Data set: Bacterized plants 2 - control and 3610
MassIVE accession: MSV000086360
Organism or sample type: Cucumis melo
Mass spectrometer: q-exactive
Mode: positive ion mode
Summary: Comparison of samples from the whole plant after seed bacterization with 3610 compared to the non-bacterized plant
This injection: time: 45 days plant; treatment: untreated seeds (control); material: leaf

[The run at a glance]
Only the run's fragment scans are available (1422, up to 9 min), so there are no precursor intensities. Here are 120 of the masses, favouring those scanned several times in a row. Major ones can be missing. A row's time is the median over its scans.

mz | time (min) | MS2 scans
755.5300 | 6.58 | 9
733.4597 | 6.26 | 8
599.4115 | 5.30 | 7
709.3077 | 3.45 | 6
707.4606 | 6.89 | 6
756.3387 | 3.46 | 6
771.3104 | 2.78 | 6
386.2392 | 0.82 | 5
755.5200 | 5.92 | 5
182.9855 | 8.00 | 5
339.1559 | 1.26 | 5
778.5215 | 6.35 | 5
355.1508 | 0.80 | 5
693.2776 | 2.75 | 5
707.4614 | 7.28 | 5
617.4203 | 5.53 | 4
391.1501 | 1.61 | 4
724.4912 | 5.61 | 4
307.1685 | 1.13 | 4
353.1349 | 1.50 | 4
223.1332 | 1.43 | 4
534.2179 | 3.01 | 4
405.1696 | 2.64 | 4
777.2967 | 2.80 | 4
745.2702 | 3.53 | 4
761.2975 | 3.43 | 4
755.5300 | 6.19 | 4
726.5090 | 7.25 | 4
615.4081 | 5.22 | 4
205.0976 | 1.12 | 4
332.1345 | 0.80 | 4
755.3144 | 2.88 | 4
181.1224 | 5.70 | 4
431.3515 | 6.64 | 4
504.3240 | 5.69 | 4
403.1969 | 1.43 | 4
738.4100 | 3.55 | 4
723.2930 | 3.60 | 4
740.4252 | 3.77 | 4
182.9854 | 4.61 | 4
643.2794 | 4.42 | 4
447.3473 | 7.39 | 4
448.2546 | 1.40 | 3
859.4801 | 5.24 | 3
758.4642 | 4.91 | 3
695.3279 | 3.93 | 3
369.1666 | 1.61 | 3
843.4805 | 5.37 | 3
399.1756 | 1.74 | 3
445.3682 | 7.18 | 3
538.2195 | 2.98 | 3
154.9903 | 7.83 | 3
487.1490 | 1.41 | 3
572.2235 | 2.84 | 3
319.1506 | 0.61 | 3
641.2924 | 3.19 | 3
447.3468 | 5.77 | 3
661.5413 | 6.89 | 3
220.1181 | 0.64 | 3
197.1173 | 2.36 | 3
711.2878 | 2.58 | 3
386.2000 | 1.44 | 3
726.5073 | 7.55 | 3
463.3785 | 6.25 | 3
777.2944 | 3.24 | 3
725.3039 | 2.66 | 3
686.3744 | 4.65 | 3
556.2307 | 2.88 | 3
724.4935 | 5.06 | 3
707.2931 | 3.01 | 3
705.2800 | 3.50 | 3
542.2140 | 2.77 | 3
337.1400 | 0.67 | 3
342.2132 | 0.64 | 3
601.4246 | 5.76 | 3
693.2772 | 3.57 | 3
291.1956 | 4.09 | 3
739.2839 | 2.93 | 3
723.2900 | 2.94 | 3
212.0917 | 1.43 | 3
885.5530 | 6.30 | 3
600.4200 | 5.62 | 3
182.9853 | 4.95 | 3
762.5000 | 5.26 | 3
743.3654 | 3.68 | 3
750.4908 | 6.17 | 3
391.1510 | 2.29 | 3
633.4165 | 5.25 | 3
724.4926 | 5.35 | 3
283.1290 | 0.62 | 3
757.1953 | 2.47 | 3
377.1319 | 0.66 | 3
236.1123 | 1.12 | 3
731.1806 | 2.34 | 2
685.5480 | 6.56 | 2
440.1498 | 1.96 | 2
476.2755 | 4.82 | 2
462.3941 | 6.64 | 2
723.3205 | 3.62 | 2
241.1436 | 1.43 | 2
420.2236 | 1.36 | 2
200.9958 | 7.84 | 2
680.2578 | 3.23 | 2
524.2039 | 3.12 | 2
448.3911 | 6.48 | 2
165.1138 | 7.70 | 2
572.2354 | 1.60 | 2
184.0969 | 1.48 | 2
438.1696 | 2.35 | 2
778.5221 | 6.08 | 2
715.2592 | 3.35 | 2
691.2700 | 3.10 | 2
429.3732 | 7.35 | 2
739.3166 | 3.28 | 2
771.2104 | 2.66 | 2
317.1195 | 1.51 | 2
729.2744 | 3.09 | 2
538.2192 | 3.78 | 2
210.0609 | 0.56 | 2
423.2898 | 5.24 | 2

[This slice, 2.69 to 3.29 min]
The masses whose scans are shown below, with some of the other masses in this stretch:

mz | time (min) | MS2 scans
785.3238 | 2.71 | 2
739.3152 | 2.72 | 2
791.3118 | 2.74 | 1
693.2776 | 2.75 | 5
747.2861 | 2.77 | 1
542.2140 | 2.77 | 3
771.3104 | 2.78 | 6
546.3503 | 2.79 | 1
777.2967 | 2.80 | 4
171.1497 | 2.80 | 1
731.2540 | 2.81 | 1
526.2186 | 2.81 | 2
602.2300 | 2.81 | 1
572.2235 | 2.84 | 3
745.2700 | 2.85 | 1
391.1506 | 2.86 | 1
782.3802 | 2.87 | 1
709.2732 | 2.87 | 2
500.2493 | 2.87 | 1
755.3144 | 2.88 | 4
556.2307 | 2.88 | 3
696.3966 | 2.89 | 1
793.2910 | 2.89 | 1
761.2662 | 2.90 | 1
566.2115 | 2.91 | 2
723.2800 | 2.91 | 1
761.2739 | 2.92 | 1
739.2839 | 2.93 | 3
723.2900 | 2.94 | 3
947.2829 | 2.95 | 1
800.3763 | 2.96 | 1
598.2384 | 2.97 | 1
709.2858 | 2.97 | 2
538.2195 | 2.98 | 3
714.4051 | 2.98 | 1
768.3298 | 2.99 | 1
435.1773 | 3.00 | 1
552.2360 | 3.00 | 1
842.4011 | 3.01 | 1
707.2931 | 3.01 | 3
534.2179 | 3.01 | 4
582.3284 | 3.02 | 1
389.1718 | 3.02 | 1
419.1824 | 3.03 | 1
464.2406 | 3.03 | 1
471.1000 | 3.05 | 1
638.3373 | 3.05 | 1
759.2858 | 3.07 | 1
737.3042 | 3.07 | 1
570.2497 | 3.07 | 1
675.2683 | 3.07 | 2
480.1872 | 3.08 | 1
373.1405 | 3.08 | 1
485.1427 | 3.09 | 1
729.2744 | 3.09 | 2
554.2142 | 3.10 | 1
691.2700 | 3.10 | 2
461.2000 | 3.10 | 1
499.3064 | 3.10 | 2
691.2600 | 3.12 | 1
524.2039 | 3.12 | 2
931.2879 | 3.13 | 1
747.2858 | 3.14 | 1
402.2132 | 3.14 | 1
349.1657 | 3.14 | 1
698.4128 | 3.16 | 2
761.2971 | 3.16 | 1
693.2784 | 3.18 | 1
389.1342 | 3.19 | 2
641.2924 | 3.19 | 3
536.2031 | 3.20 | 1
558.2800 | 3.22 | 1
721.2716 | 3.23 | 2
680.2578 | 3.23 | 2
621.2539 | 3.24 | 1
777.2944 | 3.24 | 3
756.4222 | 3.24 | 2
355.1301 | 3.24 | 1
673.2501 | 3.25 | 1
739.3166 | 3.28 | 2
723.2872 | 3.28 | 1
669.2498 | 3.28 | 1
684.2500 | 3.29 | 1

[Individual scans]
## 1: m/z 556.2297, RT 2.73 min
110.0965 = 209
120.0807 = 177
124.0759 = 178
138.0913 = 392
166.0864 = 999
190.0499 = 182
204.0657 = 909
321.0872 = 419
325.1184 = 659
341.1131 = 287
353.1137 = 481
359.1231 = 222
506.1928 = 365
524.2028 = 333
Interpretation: C28H34N3O9+; most likely C28H33N3O9 as [M+H]+. No structure assigned. Estimated probability 0.81.
Peak assignments: 524.2028 C27H30N3O8+ (loss of CH4O); 506.1928 C27H28N3O7+; 359.1231 C18H19N2O6+ (loss of C10H15NO3); 353.1137 C19H17N2O5+; 341.1131 C18H17N2O5+; 325.1184 C18H17N2O4+; 321.0872 C18H13N2O4+; 204.0657 C11H10NO3+; 190.0499 C10H8NO3+; 166.0864 C9H12NO2+; 138.0913 C8H12NO+; 124.0759 C7H10NO+; 120.0807 C8H10N+; 110.0965 C7H12N+

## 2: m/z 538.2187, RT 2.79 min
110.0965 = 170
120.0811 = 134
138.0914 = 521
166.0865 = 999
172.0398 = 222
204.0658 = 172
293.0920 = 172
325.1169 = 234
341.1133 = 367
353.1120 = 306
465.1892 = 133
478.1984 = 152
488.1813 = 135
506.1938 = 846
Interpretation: C28H32N3O8+; most likely C28H31N3O8 as [M+H]+. No structure assigned. Estimated probability 0.82.
Peak assignments: 506.1938 C27H28N3O7+ (loss of CH4O); 488.1813 C27H26N3O6+; 478.1984 C26H28N3O6+ (loss of C2H4O2); 353.1120 C19H17N2O5+ (loss of C9H15NO3); 341.1133 C18H17N2O5+ (loss of C10H15NO3); 325.1169 C18H17N2O4+; 293.0920 C17H13N2O3+; 204.0658 C11H10NO3+; 172.0398 C10H6NO2+; 166.0865 C9H12NO2+; 138.0914 C8H12NO+; 120.0811 C8H10N+; 110.0965 C7H12N+

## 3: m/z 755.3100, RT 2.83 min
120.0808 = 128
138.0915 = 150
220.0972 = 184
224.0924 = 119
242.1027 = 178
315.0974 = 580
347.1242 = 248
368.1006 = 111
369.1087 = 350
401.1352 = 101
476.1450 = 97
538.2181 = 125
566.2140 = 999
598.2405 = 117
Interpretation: By mass alone: 138.0915 C8H12NO+, 120.0808 C8H10N+. Formula: undetermined. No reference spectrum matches.

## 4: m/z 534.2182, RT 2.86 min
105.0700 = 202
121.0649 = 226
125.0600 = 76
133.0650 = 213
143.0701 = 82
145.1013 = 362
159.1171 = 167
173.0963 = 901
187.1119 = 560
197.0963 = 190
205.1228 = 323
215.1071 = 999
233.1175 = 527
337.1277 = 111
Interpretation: C23H36NO13+; most likely C23H32O13 as [M+NH4]+. No structure assigned. Estimated probability 1.00.
Peak assignments: 337.1277 C17H21O7+ (loss of C6H15NO6); 233.1175 C14H17O3+; 215.1071 C14H15O2+; 205.1228 C13H17O2+; 197.0963 C14H13O+; 187.1119 C13H15O+; 173.0963 C12H13O+; 159.1171 C12H15+; 145.1013 C11H13+; 143.0701 C7H11O3+; 133.0650 C9H9O+; 125.0600 C7H9O2+; 121.0649 C8H9O+; 105.0700 C8H9+

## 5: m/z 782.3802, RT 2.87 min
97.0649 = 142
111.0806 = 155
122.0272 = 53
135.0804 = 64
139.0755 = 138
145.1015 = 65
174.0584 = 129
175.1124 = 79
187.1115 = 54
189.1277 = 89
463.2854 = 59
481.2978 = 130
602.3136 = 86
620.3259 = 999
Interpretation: C39H60NO13S+; most likely C39H59NO13S as [M+H]+. No structure assigned. Estimated probability 0.81. Class: Steroids and steroid derivatives.
Peak assignments: 620.3259 C33H50NO8S+ (loss of C6H10O5); 602.3136 C33H48NO7S+ (loss of C6H12O6); 481.2978 C27H45O5S+; 463.2854 C30H39O4+; 189.1277 C13H17O+; 187.1115 C13H15O+; 175.1124 C12H15O+; 174.0584 C7H12NO2S+; 145.1015 C11H13+; 139.0755 C8H11O2+; 135.0804 C9H11O+; 122.0272 C3H8NO2S+; 111.0806 C7H11O+; 97.0649 C6H9O+

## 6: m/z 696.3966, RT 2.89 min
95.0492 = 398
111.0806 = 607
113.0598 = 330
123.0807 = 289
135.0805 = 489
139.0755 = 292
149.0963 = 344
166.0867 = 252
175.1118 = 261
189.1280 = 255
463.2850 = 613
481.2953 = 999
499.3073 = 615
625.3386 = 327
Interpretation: The ion is C36H58NO12+. Estimated probability 1.00. Class: Steroids and steroid derivatives.
Peak assignments: 625.3386 C36H49O9+; 499.3073 C30H43O6+ (loss of C6H15NO6); 189.1280 C13H17O+; 175.1118 C12H15O+; 166.0867 C9H12NO2+; 149.0963 C10H13O+; 139.0755 C8H11O2+; 135.0805 C9H11O+; 123.0807 C8H11O+; 113.0598 C6H9O2+; 111.0806 C7H11O+; 95.0492 C6H7O+

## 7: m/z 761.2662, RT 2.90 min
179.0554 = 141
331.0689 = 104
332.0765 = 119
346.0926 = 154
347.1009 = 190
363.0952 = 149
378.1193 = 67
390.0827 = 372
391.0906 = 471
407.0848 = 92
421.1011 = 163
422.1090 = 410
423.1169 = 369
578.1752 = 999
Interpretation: The ion is C37H45O17+. This scan alone may not settle the call.

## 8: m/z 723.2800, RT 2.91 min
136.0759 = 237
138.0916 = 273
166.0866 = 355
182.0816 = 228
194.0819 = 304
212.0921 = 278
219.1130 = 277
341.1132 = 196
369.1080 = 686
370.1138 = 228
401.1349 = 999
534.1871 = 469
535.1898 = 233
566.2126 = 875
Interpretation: By mass alone: 138.0916 C8H12NO+, 136.0759 C8H10NO+. Often a marker: 136.0759 (tyrosine immonium); isomers are possible. Formula: undetermined. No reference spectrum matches.

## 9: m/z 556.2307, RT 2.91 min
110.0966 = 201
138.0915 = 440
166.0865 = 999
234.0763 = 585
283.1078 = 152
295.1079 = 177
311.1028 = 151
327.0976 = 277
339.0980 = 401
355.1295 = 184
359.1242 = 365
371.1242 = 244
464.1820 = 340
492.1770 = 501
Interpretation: C28H34N3O9+; most likely C28H33N3O9 as [M+H]+. No structure assigned. Estimated probability 0.94. Class: Tetrapyrroles and derivatives.
Peak assignments: 492.1770 C26H26N3O7+; 464.1820 C25H26N3O6+ (loss of C3H8O3); 371.1242 C19H19N2O6+ (loss of C9H15NO3); 359.1242 C18H19N2O6+ (loss of C10H15NO3); 355.1295 C19H19N2O5+; 339.0980 C18H15N2O5+; 327.0976 C17H15N2O5+; 311.1028 C17H15N2O4+; 295.1079 C17H15N2O3+; 283.1078 C16H15N2O3+; 234.0763 C12H12NO4+; 166.0865 C9H12NO2+; 138.0915 C8H12NO+; 110.0966 C7H12N+

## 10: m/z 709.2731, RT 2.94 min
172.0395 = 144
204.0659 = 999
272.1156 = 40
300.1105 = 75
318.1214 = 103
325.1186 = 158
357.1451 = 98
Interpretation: Tentative composition C35H41N4O12+. Estimated probability 0.58.
Peak assignments: 357.1451 C19H21N2O5+; 325.1186 C18H17N2O4+; 318.1214 C16H18N2O5+•; 204.0659 C11H10NO3+; 172.0395 C10H6NO2+
Ranked candidates for C35H40N4O12 [M+H]+: COC(=O)C1C(=O)c2c([nH]c(Cc3[nH]c(C=O)c(C)c3CCO)c2C)C1c1[nH]c(CC2NC(=O)C(C(O)CO)=C2C(=O)O)c(C)c1CCC(=O)O (in silico) (0.12); other (0.88)

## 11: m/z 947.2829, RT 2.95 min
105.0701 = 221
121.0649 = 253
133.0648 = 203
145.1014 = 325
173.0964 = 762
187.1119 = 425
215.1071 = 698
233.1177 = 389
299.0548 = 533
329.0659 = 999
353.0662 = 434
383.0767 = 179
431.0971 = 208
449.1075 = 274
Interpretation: By mass alone: 145.1014 C11H13+, 121.0649 C8H9O+, 105.0701 C8H9+. Formula: undetermined. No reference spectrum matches.

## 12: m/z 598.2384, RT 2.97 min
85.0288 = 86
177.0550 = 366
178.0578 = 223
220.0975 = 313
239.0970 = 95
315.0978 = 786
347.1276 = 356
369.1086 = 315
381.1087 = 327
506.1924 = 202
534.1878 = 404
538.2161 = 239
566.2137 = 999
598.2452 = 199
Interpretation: Mass differences fit CH4O to 566.2137, C2H4O2 to 538.2161. By mass alone: 85.0288 C4H5O2+. Formula: undetermined. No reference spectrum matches.

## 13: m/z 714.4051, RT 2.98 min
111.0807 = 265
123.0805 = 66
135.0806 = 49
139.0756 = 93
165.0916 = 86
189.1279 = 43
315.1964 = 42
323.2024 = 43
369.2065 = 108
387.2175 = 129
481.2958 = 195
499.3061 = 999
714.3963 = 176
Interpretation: The ion is C36H60NO13+. Much of the strong signal is not assigned to this ion.

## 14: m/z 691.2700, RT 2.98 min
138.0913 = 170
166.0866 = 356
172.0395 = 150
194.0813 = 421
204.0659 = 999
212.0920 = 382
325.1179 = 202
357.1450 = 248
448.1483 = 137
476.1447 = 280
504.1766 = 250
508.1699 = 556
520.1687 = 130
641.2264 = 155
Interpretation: By mass alone: 138.0913 C8H12NO+. Formula: undetermined. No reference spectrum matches.

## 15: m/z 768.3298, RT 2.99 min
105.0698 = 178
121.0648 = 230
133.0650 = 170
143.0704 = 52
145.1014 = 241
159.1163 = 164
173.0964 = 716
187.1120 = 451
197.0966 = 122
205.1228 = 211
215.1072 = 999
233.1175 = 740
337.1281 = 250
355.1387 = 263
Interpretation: By mass alone: 159.1163 C12H15+, 145.1014 C11H13+, 143.0704 C7H11O3+, 121.0648 C8H9O+, 105.0698 C8H9+. Formula: undetermined. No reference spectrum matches.

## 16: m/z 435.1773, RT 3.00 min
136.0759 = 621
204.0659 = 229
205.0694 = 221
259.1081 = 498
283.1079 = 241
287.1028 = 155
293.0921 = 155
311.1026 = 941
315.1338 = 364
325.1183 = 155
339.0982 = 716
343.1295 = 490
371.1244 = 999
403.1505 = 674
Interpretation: C21H27N2O8+; most likely C21H26N2O8 as [M+H]+. No structure assigned. Estimated probability 0.81.
Peak assignments: 403.1505 C20H23N2O7+ (loss of CH4O); 371.1244 C19H19N2O6+; 343.1295 C18H19N2O5+ (loss of C3H8O3); 339.0982 C18H15N2O5+; 325.1183 C18H17N2O4+; 315.1338 C17H19N2O4+ (loss of C4H8O4); 287.1028 C15H15N2O4+ (loss of C6H12O4); 283.1079 C16H15N2O3+ (loss of C5H12O5); 259.1081 C14H15N2O3+ (loss of C7H12O5); 204.0659 C11H10NO3+; 136.0759 C8H10NO+

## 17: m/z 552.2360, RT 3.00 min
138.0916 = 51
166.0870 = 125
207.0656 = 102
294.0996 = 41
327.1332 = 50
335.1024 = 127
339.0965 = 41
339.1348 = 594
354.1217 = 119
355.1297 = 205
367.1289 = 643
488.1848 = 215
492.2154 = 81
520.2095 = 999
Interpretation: C29H34N3O8+; most likely C29H33N3O8 as [M+H]+. No structure assigned. Estimated probability 0.89. Class: Tetrapyrroles and derivatives.
Peak assignments: 520.2095 C28H30N3O7+ (loss of CH4O); 367.1289 C20H19N2O5+ (loss of C9H15NO3); 355.1297 C19H19N2O5+ (loss of C10H15NO3); 354.1217 C19H18N2O5+•; 339.1348 C19H19N2O4+; 339.0965 C18H15N2O5+; 335.1024 C19H15N2O4+; 327.1332 C18H19N2O4+; 207.0656 C11H11O4+; 166.0870 C9H12NO2+; 138.0916 C8H12NO+

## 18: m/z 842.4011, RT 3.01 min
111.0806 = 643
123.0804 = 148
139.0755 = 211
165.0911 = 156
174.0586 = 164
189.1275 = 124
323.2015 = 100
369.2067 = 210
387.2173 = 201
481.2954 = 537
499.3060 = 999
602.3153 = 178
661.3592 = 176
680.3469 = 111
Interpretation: Tentative composition C41H64NO15S+. Estimated probability 0.69.
Peak assignments: 680.3469 C35H54NO10S+ (loss of C6H10O5); 499.3060 C30H43O6+; 481.2954 C30H41O5+; 387.2173 C23H31O5+; 369.2067 C23H29O4+; 323.2015 C22H27O2+; 189.1275 C13H17O+; 174.0586 C7H12NO2S+; 165.0911 C10H13O2+; 139.0755 C8H11O2+; 123.0804 C8H11O+; 111.0806 C7H11O+

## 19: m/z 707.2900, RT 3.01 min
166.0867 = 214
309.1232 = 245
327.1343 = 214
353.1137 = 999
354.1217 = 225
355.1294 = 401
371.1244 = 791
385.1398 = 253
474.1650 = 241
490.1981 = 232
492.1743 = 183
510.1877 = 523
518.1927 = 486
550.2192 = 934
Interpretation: Tentative composition C36H43N4O11+. This scan alone may not settle the call. Estimated probability 0.71.
Peak assignments: 550.2192 C29H32N3O8+ (loss of C7H11NO3); 518.1927 C28H28N3O7+ (loss of C8H15NO4); 510.1877 C26H28N3O8+ (loss of C10H15NO3); 492.1743 C23H28N2O10+•; 490.1981 C27H28N3O6+; 474.1650 C26H24N3O6+; 385.1398 C20H21N2O6+; 371.1244 C19H19N2O6+; 355.1294 C19H19N2O5+; 354.1217 C19H18N2O5+•; 353.1137 C19H17N2O5+; 327.1343 C18H19N2O4+; 309.1232 C18H17N2O3+; 166.0867 C9H12NO2+

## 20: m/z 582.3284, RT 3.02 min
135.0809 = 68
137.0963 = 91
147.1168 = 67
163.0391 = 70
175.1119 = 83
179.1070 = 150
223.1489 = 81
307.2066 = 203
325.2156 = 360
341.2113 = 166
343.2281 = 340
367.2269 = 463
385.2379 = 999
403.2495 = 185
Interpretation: Tentatively CC(=O)C1C(O)CC2(C)C3CC=C4C(CC(OC5OC(CO)C(O)C(O)C5O)C(=O)C4(C)C)C3(C)C(=O)CC12C or a related isomer (C30H44O10, [M+NH4]+). Estimated probability 0.51. Class: Steroids and steroid derivatives.
Peak assignments: 403.2495 C24H35O5+ (loss of C6H13NO5); 385.2379 C24H33O4+ (loss of C6H15NO6); 343.2281 C22H31O3+; 341.2113 C22H29O3+; 325.2156 C22H29O2+; 307.2066 C22H27O+; 223.1489 C17H19+; 179.1070 C11H15O2+; 175.1119 C12H15O+; 163.0391 C9H7O3+; 147.1168 C11H15+; 137.0963 C9H13O+; 135.0809 C9H11O+
Ranked candidates for C30H44O10 [M+NH4]+: CC(=O)C1C(O)CC2(C)C3CC=C4C(CC(OC5OC(CO)C(O)C(O)C5O)C(=O)C4(C)C)C3(C)C(=O)CC12C (0.39); other (0.61)

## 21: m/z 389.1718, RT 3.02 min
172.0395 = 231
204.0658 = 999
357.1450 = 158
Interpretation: C20H25N2O6+; most likely C20H24N2O6 as [M+H]+. No structure assigned. Estimated probability 0.74.
Peak assignments: 357.1450 C19H21N2O5+ (loss of CH4O); 204.0658 C11H10NO3+ (loss of C9H15NO3); 172.0395 C10H6NO2+

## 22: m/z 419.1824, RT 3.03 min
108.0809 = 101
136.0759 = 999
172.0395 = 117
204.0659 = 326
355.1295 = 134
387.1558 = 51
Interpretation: By mass alone: 136.0759 C8H10NO+, 108.0809 C7H10N+. Often a marker: 136.0759 (tyrosine immonium); isomers are possible. Candidate ion formulas, none certain: C21H27N2O7+, score 0.44. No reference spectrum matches.

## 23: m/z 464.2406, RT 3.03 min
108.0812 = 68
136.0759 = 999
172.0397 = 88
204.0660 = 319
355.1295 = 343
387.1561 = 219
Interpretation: By mass alone: 136.0759 C8H10NO+, 108.0812 C7H10N+. Often a marker: 136.0759 (tyrosine immonium); isomers are possible. Formula: undetermined. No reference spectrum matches.

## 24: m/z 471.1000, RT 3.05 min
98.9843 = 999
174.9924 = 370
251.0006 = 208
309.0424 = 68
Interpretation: Formula: undetermined. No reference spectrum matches.

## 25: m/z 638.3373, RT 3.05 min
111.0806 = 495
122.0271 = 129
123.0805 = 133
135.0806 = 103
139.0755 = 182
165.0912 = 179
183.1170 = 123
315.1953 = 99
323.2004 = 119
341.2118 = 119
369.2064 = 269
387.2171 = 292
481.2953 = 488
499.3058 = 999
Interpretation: C33H52NO9S+; most likely C33H51NO9S as [M+H]+. No structure assigned. Estimated probability 0.76.
Peak assignments: 499.3058 C30H43O6+ (loss of C3H9NO3S); 481.2953 C30H41O5+; 387.2171 C23H31O5+; 369.2064 C23H29O4+; 341.2118 C22H29O3+; 323.2004 C22H27O2+; 315.1953 C20H27O3+; 183.1170 C14H15+; 165.0912 C10H13O2+; 139.0755 C8H11O2+; 135.0806 C9H11O+; 123.0805 C8H11O+; 122.0271 C3H8NO2S+; 111.0806 C7H11O+
Ranked candidates for C33H51NO9S [M+H]+: CC1(C)C(=O)C(O)CC2C1=CCC1C2(C)C(=O)CC2(C)C(C(C)(O)C(=O)CC(SCC(N)C(=O)O)C(C)(C)O)C(O)CC12C (in silico) (0.14); other (0.86)

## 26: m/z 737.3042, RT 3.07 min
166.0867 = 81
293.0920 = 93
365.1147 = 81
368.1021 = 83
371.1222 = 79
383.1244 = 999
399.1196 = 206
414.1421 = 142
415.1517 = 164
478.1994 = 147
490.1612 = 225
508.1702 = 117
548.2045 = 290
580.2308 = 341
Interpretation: By mass alone: 166.0867 C9H12NO2+. Formula: undetermined. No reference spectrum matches.

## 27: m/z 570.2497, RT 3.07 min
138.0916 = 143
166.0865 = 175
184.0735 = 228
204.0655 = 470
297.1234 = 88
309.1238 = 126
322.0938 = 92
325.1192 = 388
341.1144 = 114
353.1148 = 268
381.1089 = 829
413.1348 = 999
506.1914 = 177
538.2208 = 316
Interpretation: By mass alone: 138.0916 C8H12NO+. Formula: undetermined. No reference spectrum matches.

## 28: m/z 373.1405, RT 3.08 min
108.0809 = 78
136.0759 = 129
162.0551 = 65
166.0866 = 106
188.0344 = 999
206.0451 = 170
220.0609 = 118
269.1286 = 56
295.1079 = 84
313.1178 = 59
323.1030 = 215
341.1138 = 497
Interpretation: C19H21N2O6+; most likely C19H20N2O6 as [M+H]+. No structure assigned. Estimated probability 0.75.
Peak assignments: 341.1138 C18H17N2O5+ (loss of CH4O); 323.1030 C18H15N2O4+; 313.1178 C17H17N2O4+ (loss of C2H4O2); 295.1079 C17H15N2O3+ (loss of C2H6O3); 269.1286 C16H17N2O2+ (loss of C3H4O4); 220.0609 C11H10NO4+ (loss of C8H11NO2); 206.0451 C10H8NO4+ (loss of C9H13NO2); 188.0344 C10H6NO3+ (loss of C9H15NO3); 166.0866 C9H12NO2+; 162.0551 C9H8NO2+; 136.0759 C8H10NO+; 108.0809 C7H10N+

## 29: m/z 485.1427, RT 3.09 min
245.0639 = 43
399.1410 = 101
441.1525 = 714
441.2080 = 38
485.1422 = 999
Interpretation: C23H26NaO10+; most likely C23H26O10 as [M+Na]+. No structure assigned. Estimated probability 0.82.
Peak assignments: 485.1422 precursor; 441.1525 C22H26NaO8+ (loss of CO2); 399.1410 C20H24NaO7+ (loss of C3H2O3); 245.0639 C8H14NaO7+

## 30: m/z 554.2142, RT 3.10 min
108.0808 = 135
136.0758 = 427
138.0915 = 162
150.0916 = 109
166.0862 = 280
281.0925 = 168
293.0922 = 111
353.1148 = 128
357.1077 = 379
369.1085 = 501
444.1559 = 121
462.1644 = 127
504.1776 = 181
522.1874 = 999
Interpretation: C28H32N3O9+; most likely C28H31N3O9 as [M+H]+. No structure assigned. Estimated probability 0.78.
Peak assignments: 522.1874 C27H28N3O8+ (loss of CH4O); 504.1776 C27H26N3O7+; 462.1644 C25H24N3O6+ (loss of C3H8O3); 444.1559 C25H22N3O5+; 369.1085 C19H17N2O6+ (loss of C9H15NO3); 357.1077 C18H17N2O6+ (loss of C10H15NO3); 353.1148 C19H17N2O5+; 293.0922 C17H13N2O3+; 281.0925 C16H13N2O3+; 166.0862 C9H12NO2+; 150.0916 C9H12NO+; 138.0915 C8H12NO+; 136.0758 C8H10NO+; 108.0808 C7H10N+

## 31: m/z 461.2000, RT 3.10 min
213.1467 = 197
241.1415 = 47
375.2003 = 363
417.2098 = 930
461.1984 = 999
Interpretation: Tentative composition C19H34NaO11+. Estimated probability 0.67.
Peak assignments: 461.1984 precursor; 417.2098 C18H34NaO9+ (loss of CO2); 375.2003 C16H32NaO8+ (loss of C3H2O3); 241.1415 C11H22NaO4+; 213.1467 C10H22NaO3+

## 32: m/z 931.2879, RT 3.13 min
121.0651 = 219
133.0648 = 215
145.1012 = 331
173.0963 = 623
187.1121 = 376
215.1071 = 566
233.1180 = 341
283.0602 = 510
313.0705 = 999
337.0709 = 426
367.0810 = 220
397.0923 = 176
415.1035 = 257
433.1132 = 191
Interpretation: By mass alone: 145.1012 C11H13+, 121.0651 C8H9O+. Formula: undetermined. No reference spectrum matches.

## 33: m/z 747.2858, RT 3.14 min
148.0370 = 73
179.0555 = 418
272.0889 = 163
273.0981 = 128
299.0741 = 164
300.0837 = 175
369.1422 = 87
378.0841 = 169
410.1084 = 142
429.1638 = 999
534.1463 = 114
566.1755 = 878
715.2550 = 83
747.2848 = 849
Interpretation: The ion is C37H47O16+. Another ion of the same compound would help confirm this.

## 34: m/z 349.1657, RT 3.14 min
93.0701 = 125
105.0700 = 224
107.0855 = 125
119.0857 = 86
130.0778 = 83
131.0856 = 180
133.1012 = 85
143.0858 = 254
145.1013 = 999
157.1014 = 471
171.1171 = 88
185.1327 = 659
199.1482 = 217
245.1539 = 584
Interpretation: Tentative composition C19H25O6+. Estimated probability 0.51.
Peak assignments: 245.1539 C16H21O2+ (loss of C3H4O4); 199.1482 C15H19+ (loss of C4H6O6); 185.1327 C14H17+ (loss of C5H8O6); 171.1171 C13H15+ (loss of C6H10O6); 157.1014 C12H13+ (loss of C7H12O6); 145.1013 C11H13+; 143.0858 C11H11+; 133.1012 C10H13+; 131.0856 C10H11+; 119.0857 C9H11+; 107.0855 C8H11+; 105.0700 C8H9+; 93.0701 C7H9+

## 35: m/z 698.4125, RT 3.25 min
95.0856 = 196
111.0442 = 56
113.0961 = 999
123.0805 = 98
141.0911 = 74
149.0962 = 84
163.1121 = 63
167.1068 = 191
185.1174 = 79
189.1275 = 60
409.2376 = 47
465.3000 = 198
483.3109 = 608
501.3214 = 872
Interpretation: C36H60NO12+; most likely C36H56O12 as [M+NH4]+. No structure assigned. Estimated probability 0.99. Class: Steroids and steroid derivatives.
Peak assignments: 501.3214 C30H45O6+ (loss of C6H15NO6); 189.1275 C13H17O+; 185.1174 C10H17O3+; 167.1068 C10H15O2+; 163.1121 C11H15O+; 149.0962 C10H13O+; 141.0911 C8H13O2+; 123.0805 C8H11O+; 113.0961 C7H13O+; 111.0442 C6H7O2+; 95.0856 C7H11+
Ranked candidates for C36H56O12 [M+NH4]+: CC(C)(O)CCC(=O)C(C)(O)C1C(O)CC2(C)C3CC=C4C(CC(OC5OC(CO)C(O)C(O)C5O)C(=O)C4(C)C)C3(C)C(=O)CC12C (0.13); other (0.87)

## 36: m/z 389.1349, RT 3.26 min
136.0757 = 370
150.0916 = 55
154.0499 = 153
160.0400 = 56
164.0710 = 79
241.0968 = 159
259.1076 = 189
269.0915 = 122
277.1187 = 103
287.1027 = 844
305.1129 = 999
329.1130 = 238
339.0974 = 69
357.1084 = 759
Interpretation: C19H21N2O7+; most likely C19H20N2O7 as [M+H]+. No structure assigned. Estimated probability 0.96.
Peak assignments: 357.1084 C18H17N2O6+ (loss of CH4O); 339.0974 C18H15N2O5+; 329.1130 C17H17N2O5+ (loss of C2H4O2); 305.1129 C15H17N2O5+ (loss of C4H4O2); 287.1027 C15H15N2O4+ (loss of C4H6O3); 277.1187 C14H17N2O4+ (loss of C5H4O3); 269.0915 C15H13N2O3+ (loss of C4H8O4); 259.1076 C14H15N2O3+ (loss of C5H6O4); 241.0968 C14H13N2O2+ (loss of C5H8O5); 164.0710 C9H10NO2+; 160.0400 C9H6NO2+; 154.0499 C7H8NO3+; 150.0916 C9H12NO+; 136.0757 C8H10NO+

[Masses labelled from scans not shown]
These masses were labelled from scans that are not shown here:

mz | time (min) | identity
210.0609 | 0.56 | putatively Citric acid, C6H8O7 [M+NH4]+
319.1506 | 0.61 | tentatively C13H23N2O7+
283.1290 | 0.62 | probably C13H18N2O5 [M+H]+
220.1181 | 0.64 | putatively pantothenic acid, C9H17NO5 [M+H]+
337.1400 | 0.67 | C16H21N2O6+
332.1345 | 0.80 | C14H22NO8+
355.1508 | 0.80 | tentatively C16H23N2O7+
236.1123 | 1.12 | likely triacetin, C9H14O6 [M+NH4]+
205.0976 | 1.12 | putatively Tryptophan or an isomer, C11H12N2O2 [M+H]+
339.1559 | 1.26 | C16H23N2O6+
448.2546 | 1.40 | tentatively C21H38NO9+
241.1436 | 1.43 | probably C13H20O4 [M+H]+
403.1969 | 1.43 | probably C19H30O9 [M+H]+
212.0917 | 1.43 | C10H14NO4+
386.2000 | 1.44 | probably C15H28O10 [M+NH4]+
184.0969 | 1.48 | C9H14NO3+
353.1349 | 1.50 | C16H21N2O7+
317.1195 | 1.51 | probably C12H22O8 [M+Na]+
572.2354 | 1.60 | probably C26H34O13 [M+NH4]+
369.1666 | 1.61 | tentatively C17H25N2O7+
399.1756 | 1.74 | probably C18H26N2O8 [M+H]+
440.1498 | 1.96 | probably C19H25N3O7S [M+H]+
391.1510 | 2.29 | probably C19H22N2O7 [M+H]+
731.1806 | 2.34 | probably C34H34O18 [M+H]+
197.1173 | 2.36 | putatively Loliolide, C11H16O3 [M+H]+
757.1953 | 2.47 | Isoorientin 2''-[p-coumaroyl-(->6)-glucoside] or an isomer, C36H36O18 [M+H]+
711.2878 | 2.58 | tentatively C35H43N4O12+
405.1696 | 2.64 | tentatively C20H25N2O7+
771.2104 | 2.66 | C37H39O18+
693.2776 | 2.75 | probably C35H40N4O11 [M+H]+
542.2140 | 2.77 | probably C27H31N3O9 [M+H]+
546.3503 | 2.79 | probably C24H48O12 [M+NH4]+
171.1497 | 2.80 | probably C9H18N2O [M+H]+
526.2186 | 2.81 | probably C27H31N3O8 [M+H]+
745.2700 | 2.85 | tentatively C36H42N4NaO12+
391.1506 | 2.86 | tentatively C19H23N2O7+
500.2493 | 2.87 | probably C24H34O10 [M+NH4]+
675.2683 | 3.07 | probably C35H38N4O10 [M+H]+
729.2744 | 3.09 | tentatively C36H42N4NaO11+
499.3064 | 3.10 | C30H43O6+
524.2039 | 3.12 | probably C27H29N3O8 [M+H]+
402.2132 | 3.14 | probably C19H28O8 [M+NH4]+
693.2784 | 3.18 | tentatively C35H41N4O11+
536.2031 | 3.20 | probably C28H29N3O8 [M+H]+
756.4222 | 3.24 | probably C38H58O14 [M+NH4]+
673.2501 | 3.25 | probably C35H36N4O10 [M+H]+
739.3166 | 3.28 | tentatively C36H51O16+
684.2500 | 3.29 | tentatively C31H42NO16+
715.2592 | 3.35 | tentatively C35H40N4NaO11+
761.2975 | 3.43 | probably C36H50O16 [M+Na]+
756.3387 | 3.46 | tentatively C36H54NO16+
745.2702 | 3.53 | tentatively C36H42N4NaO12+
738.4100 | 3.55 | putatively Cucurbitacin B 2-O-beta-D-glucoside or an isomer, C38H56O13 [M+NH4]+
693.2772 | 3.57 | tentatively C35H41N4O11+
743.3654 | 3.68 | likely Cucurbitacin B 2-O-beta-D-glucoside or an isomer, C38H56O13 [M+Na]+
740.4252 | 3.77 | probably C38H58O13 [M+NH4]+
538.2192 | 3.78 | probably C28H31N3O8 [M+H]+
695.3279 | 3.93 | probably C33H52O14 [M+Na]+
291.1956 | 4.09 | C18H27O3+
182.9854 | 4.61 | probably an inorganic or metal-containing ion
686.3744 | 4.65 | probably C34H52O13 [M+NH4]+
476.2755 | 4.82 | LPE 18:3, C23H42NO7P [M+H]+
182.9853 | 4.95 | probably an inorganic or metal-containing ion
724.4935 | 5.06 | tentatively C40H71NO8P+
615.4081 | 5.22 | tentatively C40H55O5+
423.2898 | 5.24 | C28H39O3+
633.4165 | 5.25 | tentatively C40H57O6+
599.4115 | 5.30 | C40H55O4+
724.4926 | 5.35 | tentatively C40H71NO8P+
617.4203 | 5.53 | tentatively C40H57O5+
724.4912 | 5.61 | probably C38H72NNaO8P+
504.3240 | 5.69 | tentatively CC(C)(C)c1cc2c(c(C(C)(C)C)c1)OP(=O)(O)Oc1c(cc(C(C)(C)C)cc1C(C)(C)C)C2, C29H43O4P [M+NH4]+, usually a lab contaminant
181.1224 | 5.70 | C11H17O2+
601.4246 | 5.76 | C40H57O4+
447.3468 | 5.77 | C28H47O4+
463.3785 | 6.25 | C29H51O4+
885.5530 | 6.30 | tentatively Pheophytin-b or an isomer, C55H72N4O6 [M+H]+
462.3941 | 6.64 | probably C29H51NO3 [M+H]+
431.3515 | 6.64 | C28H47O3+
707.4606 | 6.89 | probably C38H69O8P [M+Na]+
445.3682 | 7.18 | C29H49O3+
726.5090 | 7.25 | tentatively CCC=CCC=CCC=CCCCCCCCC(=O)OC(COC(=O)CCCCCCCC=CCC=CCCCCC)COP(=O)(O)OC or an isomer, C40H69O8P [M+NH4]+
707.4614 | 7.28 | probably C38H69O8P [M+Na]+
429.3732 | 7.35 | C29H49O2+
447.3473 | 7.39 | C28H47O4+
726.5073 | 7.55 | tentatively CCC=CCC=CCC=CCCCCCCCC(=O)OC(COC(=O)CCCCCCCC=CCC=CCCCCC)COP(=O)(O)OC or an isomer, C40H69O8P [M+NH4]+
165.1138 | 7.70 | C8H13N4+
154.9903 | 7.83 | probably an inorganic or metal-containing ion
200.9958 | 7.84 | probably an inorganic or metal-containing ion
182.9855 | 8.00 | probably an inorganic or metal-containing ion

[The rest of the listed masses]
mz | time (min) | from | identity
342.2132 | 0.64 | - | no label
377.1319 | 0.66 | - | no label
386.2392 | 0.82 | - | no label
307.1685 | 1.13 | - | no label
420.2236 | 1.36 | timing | probably [M+NH4]+ of the molecule that gives 403.1969 (C19H30O9)
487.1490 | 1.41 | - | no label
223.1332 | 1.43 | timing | probably [M+H-H2O]+ of the molecule that gives 241.1436 (C13H20O4)
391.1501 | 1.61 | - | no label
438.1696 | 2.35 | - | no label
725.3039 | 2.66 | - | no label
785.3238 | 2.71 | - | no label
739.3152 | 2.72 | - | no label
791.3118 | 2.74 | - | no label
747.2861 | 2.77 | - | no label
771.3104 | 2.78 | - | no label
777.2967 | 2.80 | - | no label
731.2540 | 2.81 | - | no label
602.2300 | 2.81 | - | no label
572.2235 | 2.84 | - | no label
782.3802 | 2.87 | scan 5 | probably C39H59NO13S [M+H]+
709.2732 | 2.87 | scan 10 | tentatively C35H41N4O12+
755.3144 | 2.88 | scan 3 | no label
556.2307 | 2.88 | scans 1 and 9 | probably C28H33N3O9 [M+H]+
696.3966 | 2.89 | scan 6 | C36H58NO12+
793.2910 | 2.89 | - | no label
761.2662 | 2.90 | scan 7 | probably C37H45O17+
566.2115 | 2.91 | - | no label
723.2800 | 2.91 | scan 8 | no label
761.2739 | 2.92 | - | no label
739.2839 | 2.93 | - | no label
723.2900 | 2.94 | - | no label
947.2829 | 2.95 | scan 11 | no label
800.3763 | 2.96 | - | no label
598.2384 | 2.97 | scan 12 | no label
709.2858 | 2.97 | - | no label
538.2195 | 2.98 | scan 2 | probably C28H31N3O8 [M+H]+
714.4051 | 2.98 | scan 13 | probably C36H60NO13+ (the spectrum may be mixed)
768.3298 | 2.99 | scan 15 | no label
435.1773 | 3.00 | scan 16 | probably C21H26N2O8 [M+H]+
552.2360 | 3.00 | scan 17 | probably C29H33N3O8 [M+H]+
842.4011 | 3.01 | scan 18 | tentatively C41H64NO15S+
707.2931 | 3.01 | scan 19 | tentatively C36H43N4O11+
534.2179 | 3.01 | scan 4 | probably C23H32O13 [M+NH4]+
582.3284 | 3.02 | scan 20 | tentatively CC(=O)C1C(O)CC2(C)C3CC=C4C(CC(OC5OC(CO)C(O)C(O)C5O)C(=O)C4(C)C)C3(C)C(=O)CC12C or an isomer, C30H44O10 [M+NH4]+
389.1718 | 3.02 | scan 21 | probably C20H24N2O6 [M+H]+
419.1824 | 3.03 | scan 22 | no label
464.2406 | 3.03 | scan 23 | no label
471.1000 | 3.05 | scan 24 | no label
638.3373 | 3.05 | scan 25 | probably C33H51NO9S [M+H]+
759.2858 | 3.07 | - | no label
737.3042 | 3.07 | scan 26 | no label
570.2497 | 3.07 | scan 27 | no label
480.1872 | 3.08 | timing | probably [M+NH4]+ of the molecule that gives 485.1427 (C23H26O10)
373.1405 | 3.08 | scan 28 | probably C19H20N2O6 [M+H]+
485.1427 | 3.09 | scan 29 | probably C23H26O10 [M+Na]+
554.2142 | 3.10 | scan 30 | probably C28H31N3O9 [M+H]+
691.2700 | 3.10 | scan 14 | no label
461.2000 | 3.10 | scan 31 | tentatively C19H34NaO11+
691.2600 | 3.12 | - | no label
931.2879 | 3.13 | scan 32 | no label
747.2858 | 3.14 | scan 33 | probably C37H47O16+
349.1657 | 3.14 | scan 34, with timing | probably [M+H-2H2O]+ of the molecule that gives 402.2132 (C19H28O8)
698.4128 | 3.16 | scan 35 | probably C36H56O12 [M+NH4]+
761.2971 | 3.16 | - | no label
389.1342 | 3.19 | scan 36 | probably C19H20N2O7 [M+H]+
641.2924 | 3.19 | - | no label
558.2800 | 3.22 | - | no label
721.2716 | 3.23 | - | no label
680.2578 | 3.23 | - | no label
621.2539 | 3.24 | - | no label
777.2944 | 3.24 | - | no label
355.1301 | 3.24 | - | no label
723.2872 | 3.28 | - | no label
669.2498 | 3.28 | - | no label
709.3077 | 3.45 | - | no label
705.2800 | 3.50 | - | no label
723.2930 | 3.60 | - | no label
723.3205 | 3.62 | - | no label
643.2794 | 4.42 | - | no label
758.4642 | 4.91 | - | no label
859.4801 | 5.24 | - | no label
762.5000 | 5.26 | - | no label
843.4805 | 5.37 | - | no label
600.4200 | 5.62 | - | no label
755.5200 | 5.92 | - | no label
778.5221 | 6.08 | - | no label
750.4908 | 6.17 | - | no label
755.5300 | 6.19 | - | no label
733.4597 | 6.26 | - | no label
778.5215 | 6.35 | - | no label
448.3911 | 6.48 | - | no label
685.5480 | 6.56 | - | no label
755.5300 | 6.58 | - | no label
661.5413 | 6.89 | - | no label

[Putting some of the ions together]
- At 1.43 min, 2 masses probably come from one molecule, C13H20O4: 241.1436 [M+H]+ and 223.1332 [M+H-H2O]+.
- At 1.43 min, 2 masses probably come from one molecule, C19H30O9: 403.1969 [M+H]+ and 420.2236 [M+NH4]+.
- At 3.09 min, 2 masses probably come from one molecule, C23H26O10: 485.1427 [M+Na]+ and 480.1872 [M+NH4]+.
- At 3.14 min, 2 masses probably come from one molecule, C19H28O8: 402.2132 [M+NH4]+ and 349.1657 [M+H-2H2O]+.